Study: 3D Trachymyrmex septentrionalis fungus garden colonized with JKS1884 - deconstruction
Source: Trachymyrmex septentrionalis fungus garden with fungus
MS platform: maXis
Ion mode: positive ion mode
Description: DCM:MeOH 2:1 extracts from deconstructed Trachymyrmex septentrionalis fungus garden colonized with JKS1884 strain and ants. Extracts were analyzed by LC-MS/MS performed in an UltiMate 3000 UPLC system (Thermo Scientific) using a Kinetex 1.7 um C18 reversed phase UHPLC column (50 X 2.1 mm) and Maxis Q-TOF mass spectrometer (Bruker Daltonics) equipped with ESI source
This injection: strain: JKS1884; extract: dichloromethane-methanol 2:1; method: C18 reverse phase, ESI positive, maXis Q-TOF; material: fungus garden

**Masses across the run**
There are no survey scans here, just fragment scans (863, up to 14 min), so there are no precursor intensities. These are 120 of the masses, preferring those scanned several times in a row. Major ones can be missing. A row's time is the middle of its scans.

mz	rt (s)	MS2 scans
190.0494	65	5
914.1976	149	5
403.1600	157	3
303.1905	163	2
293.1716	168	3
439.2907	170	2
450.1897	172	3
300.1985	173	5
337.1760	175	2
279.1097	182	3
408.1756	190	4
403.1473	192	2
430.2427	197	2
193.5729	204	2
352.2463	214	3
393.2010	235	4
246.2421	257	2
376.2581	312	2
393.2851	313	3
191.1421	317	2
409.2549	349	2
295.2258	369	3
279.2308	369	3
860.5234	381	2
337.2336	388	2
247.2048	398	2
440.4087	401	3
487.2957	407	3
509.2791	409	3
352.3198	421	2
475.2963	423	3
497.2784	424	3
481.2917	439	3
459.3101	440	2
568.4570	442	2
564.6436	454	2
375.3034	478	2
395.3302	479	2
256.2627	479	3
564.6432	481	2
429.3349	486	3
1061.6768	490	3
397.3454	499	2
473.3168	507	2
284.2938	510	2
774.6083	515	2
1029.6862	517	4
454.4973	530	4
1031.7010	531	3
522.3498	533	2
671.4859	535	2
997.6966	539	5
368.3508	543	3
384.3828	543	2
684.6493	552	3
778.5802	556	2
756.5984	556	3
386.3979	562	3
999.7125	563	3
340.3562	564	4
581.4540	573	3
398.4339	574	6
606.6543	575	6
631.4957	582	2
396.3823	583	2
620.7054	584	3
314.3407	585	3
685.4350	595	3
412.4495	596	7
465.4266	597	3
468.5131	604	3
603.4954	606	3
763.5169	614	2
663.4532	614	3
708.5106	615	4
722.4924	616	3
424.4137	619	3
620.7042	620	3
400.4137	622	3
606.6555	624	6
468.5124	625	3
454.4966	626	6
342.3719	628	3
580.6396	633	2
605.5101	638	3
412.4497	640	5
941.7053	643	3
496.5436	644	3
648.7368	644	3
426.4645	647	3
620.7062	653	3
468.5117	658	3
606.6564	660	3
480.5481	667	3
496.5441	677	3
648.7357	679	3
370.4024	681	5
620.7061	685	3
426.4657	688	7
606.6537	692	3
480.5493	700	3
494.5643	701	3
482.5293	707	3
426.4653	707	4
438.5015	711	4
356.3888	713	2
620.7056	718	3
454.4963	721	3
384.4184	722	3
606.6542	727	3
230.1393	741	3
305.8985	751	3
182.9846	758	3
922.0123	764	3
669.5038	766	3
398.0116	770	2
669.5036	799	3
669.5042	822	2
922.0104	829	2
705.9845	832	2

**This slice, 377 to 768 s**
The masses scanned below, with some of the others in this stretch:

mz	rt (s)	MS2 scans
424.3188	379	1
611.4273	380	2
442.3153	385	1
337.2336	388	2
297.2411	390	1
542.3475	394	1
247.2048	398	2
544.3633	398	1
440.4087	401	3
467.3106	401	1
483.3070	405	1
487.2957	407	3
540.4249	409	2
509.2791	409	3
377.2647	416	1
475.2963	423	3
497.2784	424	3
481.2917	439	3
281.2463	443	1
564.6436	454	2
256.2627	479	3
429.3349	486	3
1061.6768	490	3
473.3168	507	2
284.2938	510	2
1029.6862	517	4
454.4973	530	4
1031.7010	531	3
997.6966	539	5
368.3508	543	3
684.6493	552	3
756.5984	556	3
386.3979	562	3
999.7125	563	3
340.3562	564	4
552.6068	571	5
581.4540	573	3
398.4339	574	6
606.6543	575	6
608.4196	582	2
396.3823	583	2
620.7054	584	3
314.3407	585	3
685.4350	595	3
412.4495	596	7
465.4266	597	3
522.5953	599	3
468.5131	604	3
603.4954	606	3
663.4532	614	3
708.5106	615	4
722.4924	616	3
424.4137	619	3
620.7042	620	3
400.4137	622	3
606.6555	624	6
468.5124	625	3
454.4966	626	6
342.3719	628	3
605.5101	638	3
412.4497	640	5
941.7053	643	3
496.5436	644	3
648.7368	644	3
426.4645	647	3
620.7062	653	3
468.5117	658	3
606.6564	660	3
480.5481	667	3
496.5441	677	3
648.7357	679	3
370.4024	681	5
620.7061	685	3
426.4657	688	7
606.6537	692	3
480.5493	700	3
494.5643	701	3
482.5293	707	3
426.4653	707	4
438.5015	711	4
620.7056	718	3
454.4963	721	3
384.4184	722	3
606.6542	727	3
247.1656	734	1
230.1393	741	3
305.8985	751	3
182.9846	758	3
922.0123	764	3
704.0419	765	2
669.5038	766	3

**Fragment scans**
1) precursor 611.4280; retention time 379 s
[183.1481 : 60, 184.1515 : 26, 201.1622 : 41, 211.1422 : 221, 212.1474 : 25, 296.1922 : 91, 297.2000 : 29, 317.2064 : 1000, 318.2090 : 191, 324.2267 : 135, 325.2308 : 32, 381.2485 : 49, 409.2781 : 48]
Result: Ion formula probably C36H60NaO6+. This ion alone may not settle the call.

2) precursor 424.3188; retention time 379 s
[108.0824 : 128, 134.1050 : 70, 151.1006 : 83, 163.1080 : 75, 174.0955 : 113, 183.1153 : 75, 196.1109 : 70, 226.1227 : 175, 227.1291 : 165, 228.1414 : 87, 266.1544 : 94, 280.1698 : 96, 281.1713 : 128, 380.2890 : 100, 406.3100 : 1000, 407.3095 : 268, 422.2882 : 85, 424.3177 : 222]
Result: Ion formula probably C28H42NO2+. A better scan would help confirm this.
Peak assignments: 226.1227 C15H16NO+; 266.1544 C18H20NO+; 280.1698 C19H22NO+; 406.3100 C28H40NO+ (H2O lost); 424.3177 C28H42NO2+ precursor

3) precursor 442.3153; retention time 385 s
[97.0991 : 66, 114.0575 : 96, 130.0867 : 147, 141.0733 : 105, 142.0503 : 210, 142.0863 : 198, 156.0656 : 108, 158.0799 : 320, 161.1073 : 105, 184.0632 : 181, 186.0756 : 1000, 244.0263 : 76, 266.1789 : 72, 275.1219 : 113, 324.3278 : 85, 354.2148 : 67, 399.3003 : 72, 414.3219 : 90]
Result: Ion formula probably C24H44NO6+.
Peak assignments: 130.0867 C6H12NO2+; 142.0503 C6H8NO3+; 142.0863 C7H12NO2+; 156.0656 C7H10NO3+; 186.0756 C8H12NO4+; 324.3278 C21H42NO+; 414.3219 C23H44NO5+ (CO lost)
Ranked candidates for C24H43NO6 [M+H]+: CCCCCCCCCCCCCCCC(=O)OCC(O)COC(=O)C1CCC(=O)N1 5%; CCCCCCCCCCCCCCCC(=O)OC1CC(C(=O)O)N(C(=O)COC)C1 (in silico) 5%; something else 90%

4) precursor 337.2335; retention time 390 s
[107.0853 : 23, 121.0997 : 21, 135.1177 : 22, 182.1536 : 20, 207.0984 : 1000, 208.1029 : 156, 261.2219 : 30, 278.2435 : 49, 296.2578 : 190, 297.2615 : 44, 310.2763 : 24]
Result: Ion formula probably C18H34NaO4+. A better scan would help confirm this.
Peak assignments: 207.0984 C10H16NaO3+
Ranked candidates for C18H34O4 [M+Na]+: Dibutyl sebacate, CCCCOC(=O)CCCCCCCCC(=O)OCCCC 31%; something else 69%

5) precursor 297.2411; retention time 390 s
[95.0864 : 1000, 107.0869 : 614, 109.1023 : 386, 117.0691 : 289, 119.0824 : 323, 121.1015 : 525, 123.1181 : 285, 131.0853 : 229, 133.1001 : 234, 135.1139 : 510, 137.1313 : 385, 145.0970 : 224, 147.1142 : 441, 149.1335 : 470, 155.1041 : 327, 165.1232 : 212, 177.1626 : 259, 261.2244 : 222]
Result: The ion is C18H33O3+. A better scan would help confirm this.

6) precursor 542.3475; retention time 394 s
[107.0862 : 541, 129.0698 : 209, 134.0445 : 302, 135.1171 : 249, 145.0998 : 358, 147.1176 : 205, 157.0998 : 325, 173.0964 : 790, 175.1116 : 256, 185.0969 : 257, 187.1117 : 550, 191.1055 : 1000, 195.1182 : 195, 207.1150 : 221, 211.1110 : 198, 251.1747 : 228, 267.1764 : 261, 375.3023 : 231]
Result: Ion formula probably C32H48NO6+. A better scan would help confirm this.
Peak assignments: 107.0862 C8H11+; 129.0698 C10H9+; 134.0445 C4H8NO4+; 135.1171 C10H15+; 147.1176 C11H15+; 173.0964 C12H13O+; 175.1116 C12H15O+; 185.0969 C13H13O+; 187.1117 C13H15O+; 195.1182 C15H15+; 211.1110 C15H15O+

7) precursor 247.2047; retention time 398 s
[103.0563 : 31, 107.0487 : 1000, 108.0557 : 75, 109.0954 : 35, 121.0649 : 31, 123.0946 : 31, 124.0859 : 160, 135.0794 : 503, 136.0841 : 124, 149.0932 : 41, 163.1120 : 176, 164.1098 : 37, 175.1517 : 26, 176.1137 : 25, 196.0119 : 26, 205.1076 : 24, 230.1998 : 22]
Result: Ion formula probably C17H27O+.
Peak assignments: 107.0487 C7H7O+; 163.1120 C11H15O+ (C6H12 lost)

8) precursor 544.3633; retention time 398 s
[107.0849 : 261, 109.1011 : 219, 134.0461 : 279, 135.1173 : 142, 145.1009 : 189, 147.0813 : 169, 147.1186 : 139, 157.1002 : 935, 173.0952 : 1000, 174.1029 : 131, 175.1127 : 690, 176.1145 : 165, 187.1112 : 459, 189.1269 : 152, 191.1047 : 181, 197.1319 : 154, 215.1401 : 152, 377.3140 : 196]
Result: Small ions: 145.1009 C11H13+, 135.1173 C10H15+, 109.1011 C8H13+, 107.0849 C8H11+.

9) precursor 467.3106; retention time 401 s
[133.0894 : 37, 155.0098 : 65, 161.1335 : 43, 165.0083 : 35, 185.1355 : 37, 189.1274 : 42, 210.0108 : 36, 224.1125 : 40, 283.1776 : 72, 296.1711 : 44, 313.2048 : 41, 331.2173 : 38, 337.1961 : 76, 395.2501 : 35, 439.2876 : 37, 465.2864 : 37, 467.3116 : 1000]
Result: Ion formula probably C28H44NaO4+. A better scan would help confirm this.

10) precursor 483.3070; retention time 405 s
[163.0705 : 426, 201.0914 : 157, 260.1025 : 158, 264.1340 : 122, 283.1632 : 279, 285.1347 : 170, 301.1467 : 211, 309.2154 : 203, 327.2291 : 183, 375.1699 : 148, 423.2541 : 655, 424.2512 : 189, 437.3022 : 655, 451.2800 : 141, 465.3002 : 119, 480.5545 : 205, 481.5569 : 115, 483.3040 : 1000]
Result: Mass differences fit CH2O2 to 437.3022.

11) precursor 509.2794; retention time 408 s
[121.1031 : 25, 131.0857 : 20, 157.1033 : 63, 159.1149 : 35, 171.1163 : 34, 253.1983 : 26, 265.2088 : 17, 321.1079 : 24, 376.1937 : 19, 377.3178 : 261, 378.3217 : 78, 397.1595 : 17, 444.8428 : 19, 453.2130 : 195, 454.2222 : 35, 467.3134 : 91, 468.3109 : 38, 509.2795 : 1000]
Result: Ion formula probably C29H43NaO4P+. This ion alone may not settle the call.

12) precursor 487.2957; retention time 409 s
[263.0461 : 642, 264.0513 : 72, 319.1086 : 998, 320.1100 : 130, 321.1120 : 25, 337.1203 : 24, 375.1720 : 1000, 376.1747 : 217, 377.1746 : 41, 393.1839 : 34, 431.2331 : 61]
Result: [M+H]+ of C29H43O4P; best candidate, uncertain: CC(C)(C)c1cc2c(c(C(C)(C)C)c1)OP(=O)(O)Oc1c(cc(C(C)(C)C)cc1C(C)(C)C)C2. Likely class: Organic phosphoric acids and derivatives.
Peak assignments: 263.0461 C13H12O4P+; 319.1086 C17H20O4P+; 375.1720 C21H28O4P+; 431.2331 C25H36O4P+ (C4H8 lost)
Ranked candidates for C29H43O4P [M+H]+: CC(C)(C)c1cc2c(c(C(C)(C)C)c1)OP(=O)(O)Oc1c(cc(C(C)(C)C)cc1C(C)(C)C)C2 53%; CC(C)(C)c1ccc2c(C(C)(C)C)c1Cc1c(C(C)(C)C)ccc(c1C(C)(C)C)OP(=O)(O)O2 4%; COP1(=O)Oc2c(cc(C(C)(C)C)cc2C(C)(C)C)-c2cc(C(C)(C)C)cc(C(C)(C)C)c2O1 4%; CC(C)(C)c1cc2c(c(C(C)(C)C)c1)Cc1c(cc(C(C)(C)C)cc1C(C)(C)C)OP(=O)(O)O2 4%; something else 35%

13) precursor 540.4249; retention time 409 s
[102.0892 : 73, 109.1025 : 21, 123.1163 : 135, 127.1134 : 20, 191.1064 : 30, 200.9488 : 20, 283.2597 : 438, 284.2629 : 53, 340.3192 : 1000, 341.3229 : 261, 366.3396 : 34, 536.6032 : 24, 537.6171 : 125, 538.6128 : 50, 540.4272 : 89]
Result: Ion formula probably C31H58NO6+. A better scan would help confirm this.

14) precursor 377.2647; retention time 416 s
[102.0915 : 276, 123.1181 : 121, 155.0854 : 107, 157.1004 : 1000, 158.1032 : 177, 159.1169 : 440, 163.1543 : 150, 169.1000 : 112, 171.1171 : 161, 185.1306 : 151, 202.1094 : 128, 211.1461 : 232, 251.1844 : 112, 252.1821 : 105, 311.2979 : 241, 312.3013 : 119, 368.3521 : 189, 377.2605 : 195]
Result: The ion is C21H38NaO4+. This ion alone may not settle the call.

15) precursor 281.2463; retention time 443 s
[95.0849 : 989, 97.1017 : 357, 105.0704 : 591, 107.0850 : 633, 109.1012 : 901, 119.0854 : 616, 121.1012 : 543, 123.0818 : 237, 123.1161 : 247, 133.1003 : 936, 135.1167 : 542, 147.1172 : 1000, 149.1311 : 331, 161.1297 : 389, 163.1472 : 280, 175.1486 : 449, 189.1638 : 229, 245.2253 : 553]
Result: The ion is C18H33O2+.
Peak assignments: 95.0849 C7H11+; 97.1017 C7H13+; 105.0704 C8H9+; 107.0850 C8H11+; 109.1012 C8H13+; 119.0854 C9H11+; 121.1012 C9H13+; 123.1161 C9H15+; 135.1167 C10H15+; 147.1172 C11H15+

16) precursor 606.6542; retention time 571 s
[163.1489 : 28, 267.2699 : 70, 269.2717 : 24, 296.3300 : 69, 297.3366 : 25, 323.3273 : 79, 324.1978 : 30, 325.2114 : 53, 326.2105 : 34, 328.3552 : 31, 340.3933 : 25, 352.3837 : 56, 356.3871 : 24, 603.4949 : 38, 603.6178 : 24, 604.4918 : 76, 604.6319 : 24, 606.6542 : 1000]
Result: Small ions: 163.1489 C12H19+.

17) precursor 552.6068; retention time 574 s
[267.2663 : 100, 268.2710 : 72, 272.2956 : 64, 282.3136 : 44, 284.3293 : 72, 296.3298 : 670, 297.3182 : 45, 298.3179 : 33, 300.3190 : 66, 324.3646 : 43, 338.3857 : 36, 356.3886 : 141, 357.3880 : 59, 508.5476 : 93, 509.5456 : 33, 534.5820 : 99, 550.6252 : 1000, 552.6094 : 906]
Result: Ion formula probably C37H78NO+.

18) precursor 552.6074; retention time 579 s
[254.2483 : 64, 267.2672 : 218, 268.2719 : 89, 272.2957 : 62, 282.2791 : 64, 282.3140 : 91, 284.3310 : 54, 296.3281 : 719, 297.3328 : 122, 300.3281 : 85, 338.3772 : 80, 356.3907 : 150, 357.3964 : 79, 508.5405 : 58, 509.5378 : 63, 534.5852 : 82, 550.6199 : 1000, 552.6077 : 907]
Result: Ion formula probably C37H78NO+. Much of the strong signal is not assigned to this ion.

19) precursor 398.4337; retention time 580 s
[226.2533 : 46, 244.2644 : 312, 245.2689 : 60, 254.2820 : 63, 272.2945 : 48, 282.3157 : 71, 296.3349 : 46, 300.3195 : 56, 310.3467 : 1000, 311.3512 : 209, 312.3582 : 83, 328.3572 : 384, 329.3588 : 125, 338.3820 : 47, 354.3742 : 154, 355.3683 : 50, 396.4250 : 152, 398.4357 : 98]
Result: Ion formula probably C26H56NO+. A better scan would help confirm this.
Peak assignments: 226.2533 C15H32N+; 244.2644 C15H34NO+; 272.2945 C17H38NO+; 282.3157 C19H40N+; 310.3467 C21H44N+ (C5H12O lost); 328.3572 C21H46NO+ (C5H10 lost); 354.3742 C23H48NO+ (C3H8 lost); 398.4357 C26H56NO+ precursor

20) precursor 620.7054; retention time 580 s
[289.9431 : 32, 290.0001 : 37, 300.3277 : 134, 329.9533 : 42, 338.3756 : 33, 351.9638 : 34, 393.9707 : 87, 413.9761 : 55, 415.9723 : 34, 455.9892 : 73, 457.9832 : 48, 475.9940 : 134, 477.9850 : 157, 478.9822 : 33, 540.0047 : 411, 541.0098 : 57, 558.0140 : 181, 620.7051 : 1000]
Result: Likely inorganic or metal-containing ion.

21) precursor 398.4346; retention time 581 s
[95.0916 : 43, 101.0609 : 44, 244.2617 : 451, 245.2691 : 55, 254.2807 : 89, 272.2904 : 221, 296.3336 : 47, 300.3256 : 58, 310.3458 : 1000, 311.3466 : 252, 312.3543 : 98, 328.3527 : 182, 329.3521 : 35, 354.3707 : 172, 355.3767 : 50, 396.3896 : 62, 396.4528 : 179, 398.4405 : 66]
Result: Ion formula probably C26H56NO+. A better scan would help confirm this.

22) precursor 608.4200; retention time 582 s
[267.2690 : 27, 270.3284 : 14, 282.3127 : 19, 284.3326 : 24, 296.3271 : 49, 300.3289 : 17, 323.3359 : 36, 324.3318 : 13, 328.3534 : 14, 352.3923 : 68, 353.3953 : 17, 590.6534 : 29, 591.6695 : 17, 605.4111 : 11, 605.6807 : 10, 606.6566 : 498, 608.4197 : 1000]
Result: Ion formula probably C36H60NNaO3P+. This ion alone may not settle the call.

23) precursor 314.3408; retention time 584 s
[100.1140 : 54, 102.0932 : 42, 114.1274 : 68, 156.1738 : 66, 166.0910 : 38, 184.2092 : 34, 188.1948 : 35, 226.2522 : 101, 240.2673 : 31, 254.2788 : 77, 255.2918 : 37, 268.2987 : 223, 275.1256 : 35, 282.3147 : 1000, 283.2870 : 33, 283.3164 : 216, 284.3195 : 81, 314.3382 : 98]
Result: Mass differences fit CH4O to 282.3147, C2H6O to 268.2987. Tentative formulas, best first: C20H44NO+ 0.50. The first would be C20H43NO as [M+H]+. Assuming C20H44NO+: assigned ions: 282.3147 C19H40N+, 226.2522 C15H32N+, 114.1274 C7H16N+.

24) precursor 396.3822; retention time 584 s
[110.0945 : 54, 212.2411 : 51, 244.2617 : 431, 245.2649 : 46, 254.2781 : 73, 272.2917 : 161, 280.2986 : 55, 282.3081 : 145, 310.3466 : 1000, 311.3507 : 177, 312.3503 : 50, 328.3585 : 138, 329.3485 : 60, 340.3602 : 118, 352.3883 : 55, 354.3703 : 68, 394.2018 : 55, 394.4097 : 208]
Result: Ion formula probably C25H50NO2+. A better scan would help confirm this.

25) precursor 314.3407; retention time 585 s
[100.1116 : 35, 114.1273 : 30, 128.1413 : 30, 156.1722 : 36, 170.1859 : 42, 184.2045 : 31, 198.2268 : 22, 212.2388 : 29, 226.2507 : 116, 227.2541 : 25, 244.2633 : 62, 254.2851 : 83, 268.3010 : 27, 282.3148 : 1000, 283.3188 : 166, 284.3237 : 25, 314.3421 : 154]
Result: Mass differences fit CH4O to 282.3148. Tentative formulas, best first: C20H44NO+ 0.59. The first would be C20H43NO as [M+H]+. Assuming C20H44NO+: peaks explained: 282.3148 C19H40N+, 254.2851 C17H36N+, 244.2633 C15H34NO+.

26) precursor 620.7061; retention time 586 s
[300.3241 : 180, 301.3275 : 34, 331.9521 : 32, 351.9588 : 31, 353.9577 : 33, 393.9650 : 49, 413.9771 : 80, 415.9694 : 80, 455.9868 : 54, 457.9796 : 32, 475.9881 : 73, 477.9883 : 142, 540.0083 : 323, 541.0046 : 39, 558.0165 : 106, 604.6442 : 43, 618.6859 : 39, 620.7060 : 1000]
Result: Likely inorganic or metal-containing ion. A better scan would help confirm this.

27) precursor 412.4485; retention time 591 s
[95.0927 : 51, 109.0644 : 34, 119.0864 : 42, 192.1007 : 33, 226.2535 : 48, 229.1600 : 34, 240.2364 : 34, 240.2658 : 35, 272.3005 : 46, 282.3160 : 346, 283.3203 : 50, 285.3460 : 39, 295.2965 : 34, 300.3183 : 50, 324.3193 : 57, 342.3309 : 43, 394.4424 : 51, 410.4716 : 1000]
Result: Ion formula probably C27H58NO+. A better scan would help confirm this. Much of the strong signal is not assigned to this ion.

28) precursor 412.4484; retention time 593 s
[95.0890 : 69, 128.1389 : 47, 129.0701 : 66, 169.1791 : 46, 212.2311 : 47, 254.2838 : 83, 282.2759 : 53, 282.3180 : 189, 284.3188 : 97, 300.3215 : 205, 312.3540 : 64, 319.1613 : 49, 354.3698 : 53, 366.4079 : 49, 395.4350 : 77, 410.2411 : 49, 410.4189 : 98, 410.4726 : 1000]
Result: Ion formula probably C27H58NO+. A better scan would help confirm this. Much of the strong signal is not assigned to this ion.

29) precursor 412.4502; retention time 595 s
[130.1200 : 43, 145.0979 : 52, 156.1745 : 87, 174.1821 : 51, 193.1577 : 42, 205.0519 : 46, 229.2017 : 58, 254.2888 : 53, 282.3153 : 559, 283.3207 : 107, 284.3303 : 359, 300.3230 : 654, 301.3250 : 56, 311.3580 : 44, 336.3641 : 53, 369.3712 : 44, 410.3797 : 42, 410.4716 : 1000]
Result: Ion formula probably C27H58NO+. A better scan would help confirm this. Much of the strong signal is not assigned to this ion.

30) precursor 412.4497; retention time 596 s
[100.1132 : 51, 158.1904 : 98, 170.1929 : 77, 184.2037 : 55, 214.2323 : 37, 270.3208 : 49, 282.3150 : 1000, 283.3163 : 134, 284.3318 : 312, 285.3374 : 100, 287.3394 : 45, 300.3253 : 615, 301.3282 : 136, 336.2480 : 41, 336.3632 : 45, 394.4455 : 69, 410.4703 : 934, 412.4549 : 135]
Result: C27H58NO+; most likely C27H58NO as [M]+. No structure assigned. Likely class: Organonitrogen compounds. A better scan would help confirm this.
Peak assignments: 100.1132 C6H14N+; 158.1904 C10H24N+; 282.3150 C19H40N+; 284.3318 C19H42N+; 300.3253 C19H42NO+; 412.4549 C27H58NO+ precursor

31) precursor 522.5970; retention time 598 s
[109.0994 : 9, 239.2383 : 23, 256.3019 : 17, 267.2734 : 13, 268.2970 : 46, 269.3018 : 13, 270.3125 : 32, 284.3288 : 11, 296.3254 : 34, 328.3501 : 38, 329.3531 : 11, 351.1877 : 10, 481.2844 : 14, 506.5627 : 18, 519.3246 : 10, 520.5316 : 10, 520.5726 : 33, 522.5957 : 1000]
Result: Ion formula probably C36H76N+.

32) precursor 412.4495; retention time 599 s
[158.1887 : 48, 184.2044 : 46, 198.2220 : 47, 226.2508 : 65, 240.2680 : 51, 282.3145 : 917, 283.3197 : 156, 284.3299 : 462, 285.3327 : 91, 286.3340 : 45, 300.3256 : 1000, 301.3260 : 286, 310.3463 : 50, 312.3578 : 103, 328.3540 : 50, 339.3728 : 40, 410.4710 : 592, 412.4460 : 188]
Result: C27H58NO+; most likely C27H58NO as [M]+. No structure assigned. Likely class: Organonitrogen compounds. A better scan would help confirm this.
Peak assignments: 198.2220 C13H28N+; 240.2680 C16H34N+; 282.3145 C19H40N+; 300.3256 C19H42NO+; 310.3463 C21H44N+

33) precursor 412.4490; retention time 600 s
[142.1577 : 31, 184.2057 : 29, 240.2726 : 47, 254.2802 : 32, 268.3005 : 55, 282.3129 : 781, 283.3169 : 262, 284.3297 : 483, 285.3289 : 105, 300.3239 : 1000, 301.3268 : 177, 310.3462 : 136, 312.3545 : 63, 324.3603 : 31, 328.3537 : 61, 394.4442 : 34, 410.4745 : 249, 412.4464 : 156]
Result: Ion formula probably C27H58NO+. A better scan would help confirm this.

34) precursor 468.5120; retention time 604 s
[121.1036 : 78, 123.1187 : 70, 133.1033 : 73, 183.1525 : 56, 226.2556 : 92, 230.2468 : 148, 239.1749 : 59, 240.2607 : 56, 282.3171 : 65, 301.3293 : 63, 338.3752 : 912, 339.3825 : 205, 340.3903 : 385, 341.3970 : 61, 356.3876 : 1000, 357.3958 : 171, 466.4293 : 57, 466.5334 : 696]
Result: Ion formula probably C31H66NO+.

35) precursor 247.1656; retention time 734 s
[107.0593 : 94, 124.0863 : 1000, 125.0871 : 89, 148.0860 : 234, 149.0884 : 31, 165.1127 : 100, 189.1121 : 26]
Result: The ion is C12H19N6+. This ion alone may not settle the call.
Peak assignments: 124.0863 C6H10N3+

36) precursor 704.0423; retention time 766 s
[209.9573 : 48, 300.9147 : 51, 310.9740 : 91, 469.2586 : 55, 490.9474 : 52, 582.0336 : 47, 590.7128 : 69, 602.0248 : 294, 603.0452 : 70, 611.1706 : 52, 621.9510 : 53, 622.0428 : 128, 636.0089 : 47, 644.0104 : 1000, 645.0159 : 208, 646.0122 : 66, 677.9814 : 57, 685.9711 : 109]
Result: Best formula C19H21ClF3N3O20 as [M+H]+; not identified further.
Peak assignments: 209.9573 C6ClF3NO2+

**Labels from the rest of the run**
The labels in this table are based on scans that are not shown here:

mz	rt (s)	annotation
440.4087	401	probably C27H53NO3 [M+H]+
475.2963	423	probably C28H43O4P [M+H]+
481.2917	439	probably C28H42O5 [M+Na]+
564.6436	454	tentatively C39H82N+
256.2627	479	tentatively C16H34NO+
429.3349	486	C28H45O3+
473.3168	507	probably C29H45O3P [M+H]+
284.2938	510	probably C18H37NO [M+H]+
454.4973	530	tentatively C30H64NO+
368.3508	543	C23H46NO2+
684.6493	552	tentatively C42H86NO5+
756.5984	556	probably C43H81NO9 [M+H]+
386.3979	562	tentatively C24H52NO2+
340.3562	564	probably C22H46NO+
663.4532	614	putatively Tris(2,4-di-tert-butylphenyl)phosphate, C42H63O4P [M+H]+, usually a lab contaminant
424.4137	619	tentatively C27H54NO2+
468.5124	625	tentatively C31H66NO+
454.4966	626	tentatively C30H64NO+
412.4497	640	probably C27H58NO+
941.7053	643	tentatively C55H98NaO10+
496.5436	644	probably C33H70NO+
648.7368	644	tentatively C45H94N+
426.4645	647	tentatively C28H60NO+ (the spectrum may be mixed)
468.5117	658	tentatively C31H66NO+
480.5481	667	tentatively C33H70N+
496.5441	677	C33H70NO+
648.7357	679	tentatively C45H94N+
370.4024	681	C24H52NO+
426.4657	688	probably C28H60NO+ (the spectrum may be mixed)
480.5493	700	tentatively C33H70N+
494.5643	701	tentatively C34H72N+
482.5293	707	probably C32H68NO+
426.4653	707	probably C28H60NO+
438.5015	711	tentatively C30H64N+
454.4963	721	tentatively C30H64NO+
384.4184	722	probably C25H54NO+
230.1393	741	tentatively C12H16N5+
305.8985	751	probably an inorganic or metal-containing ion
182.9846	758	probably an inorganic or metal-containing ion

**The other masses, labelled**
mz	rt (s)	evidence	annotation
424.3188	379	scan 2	tentatively C28H42NO2+
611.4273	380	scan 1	tentatively C36H60NaO6+
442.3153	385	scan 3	tentatively C24H44NO6+
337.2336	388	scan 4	tentatively C18H34NaO4+
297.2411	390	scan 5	probably C18H33O3+
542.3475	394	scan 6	tentatively C32H48NO6+
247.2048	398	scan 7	tentatively C17H27O+
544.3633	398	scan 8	unassigned
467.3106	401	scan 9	tentatively C28H44NaO4+
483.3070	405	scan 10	unassigned
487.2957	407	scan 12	tentatively CC(C)(C)c1cc2c(c(C(C)(C)C)c1)OP(=O)(O)Oc1c(cc(C(C)(C)C)cc1C(C)(C)C)C2, C29H43O4P [M+H]+, usually a lab contaminant
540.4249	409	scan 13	tentatively C31H58NO6+
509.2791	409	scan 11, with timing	probably [M+Na]+ of the molecule that gives 487.2957 (C29H43O4P), usually a lab contaminant
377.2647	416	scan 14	probably C21H38NaO4+
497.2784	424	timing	probably [M+Na]+ of the molecule that gives 475.2963 (C28H43O4P)
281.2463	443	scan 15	C18H33O2+
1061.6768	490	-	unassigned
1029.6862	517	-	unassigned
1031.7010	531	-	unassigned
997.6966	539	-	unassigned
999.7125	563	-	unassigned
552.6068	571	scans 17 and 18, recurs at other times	tentatively C37H78NO+ (perhaps background, or a peak's tail)
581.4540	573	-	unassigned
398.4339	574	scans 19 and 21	tentatively C26H56NO+
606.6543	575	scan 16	unassigned
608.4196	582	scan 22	tentatively C36H60NNaO3P+
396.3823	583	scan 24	tentatively C25H50NO2+
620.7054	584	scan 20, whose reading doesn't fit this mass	unassigned
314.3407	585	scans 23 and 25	unassigned
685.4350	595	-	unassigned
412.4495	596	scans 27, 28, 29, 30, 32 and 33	probably C27H58NO [M]+
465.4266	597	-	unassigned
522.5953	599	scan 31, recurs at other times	tentatively C36H76N+ (perhaps background, or a peak's tail)
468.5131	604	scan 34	tentatively C31H66NO+
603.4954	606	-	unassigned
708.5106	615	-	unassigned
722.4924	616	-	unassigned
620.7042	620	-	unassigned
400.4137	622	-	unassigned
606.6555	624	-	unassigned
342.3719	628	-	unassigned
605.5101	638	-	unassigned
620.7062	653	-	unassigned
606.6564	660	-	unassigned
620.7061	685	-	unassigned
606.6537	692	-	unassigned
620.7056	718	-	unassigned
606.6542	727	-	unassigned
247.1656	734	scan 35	probably C12H19N6+
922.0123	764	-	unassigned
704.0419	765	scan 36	probably C19H21ClF3N3O20 [M+H]+
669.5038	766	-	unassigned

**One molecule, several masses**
- At 407 s, 2 masses probably come from one molecule, tentatively CC(C)(C)c1cc2c(c(C(C)(C)C)c1)OP(=O)(O)Oc1c(cc(C(C)(C)C)cc1C(C)(C)C)C2 (C29H43O4P), usually a lab contaminant: 487.2957 [M+H]+ and 509.2791 [M+Na]+.
- At 423 s, 2 masses probably come from one molecule, C28H43O4P: 475.2963 [M+H]+ and 497.2784 [M+Na]+.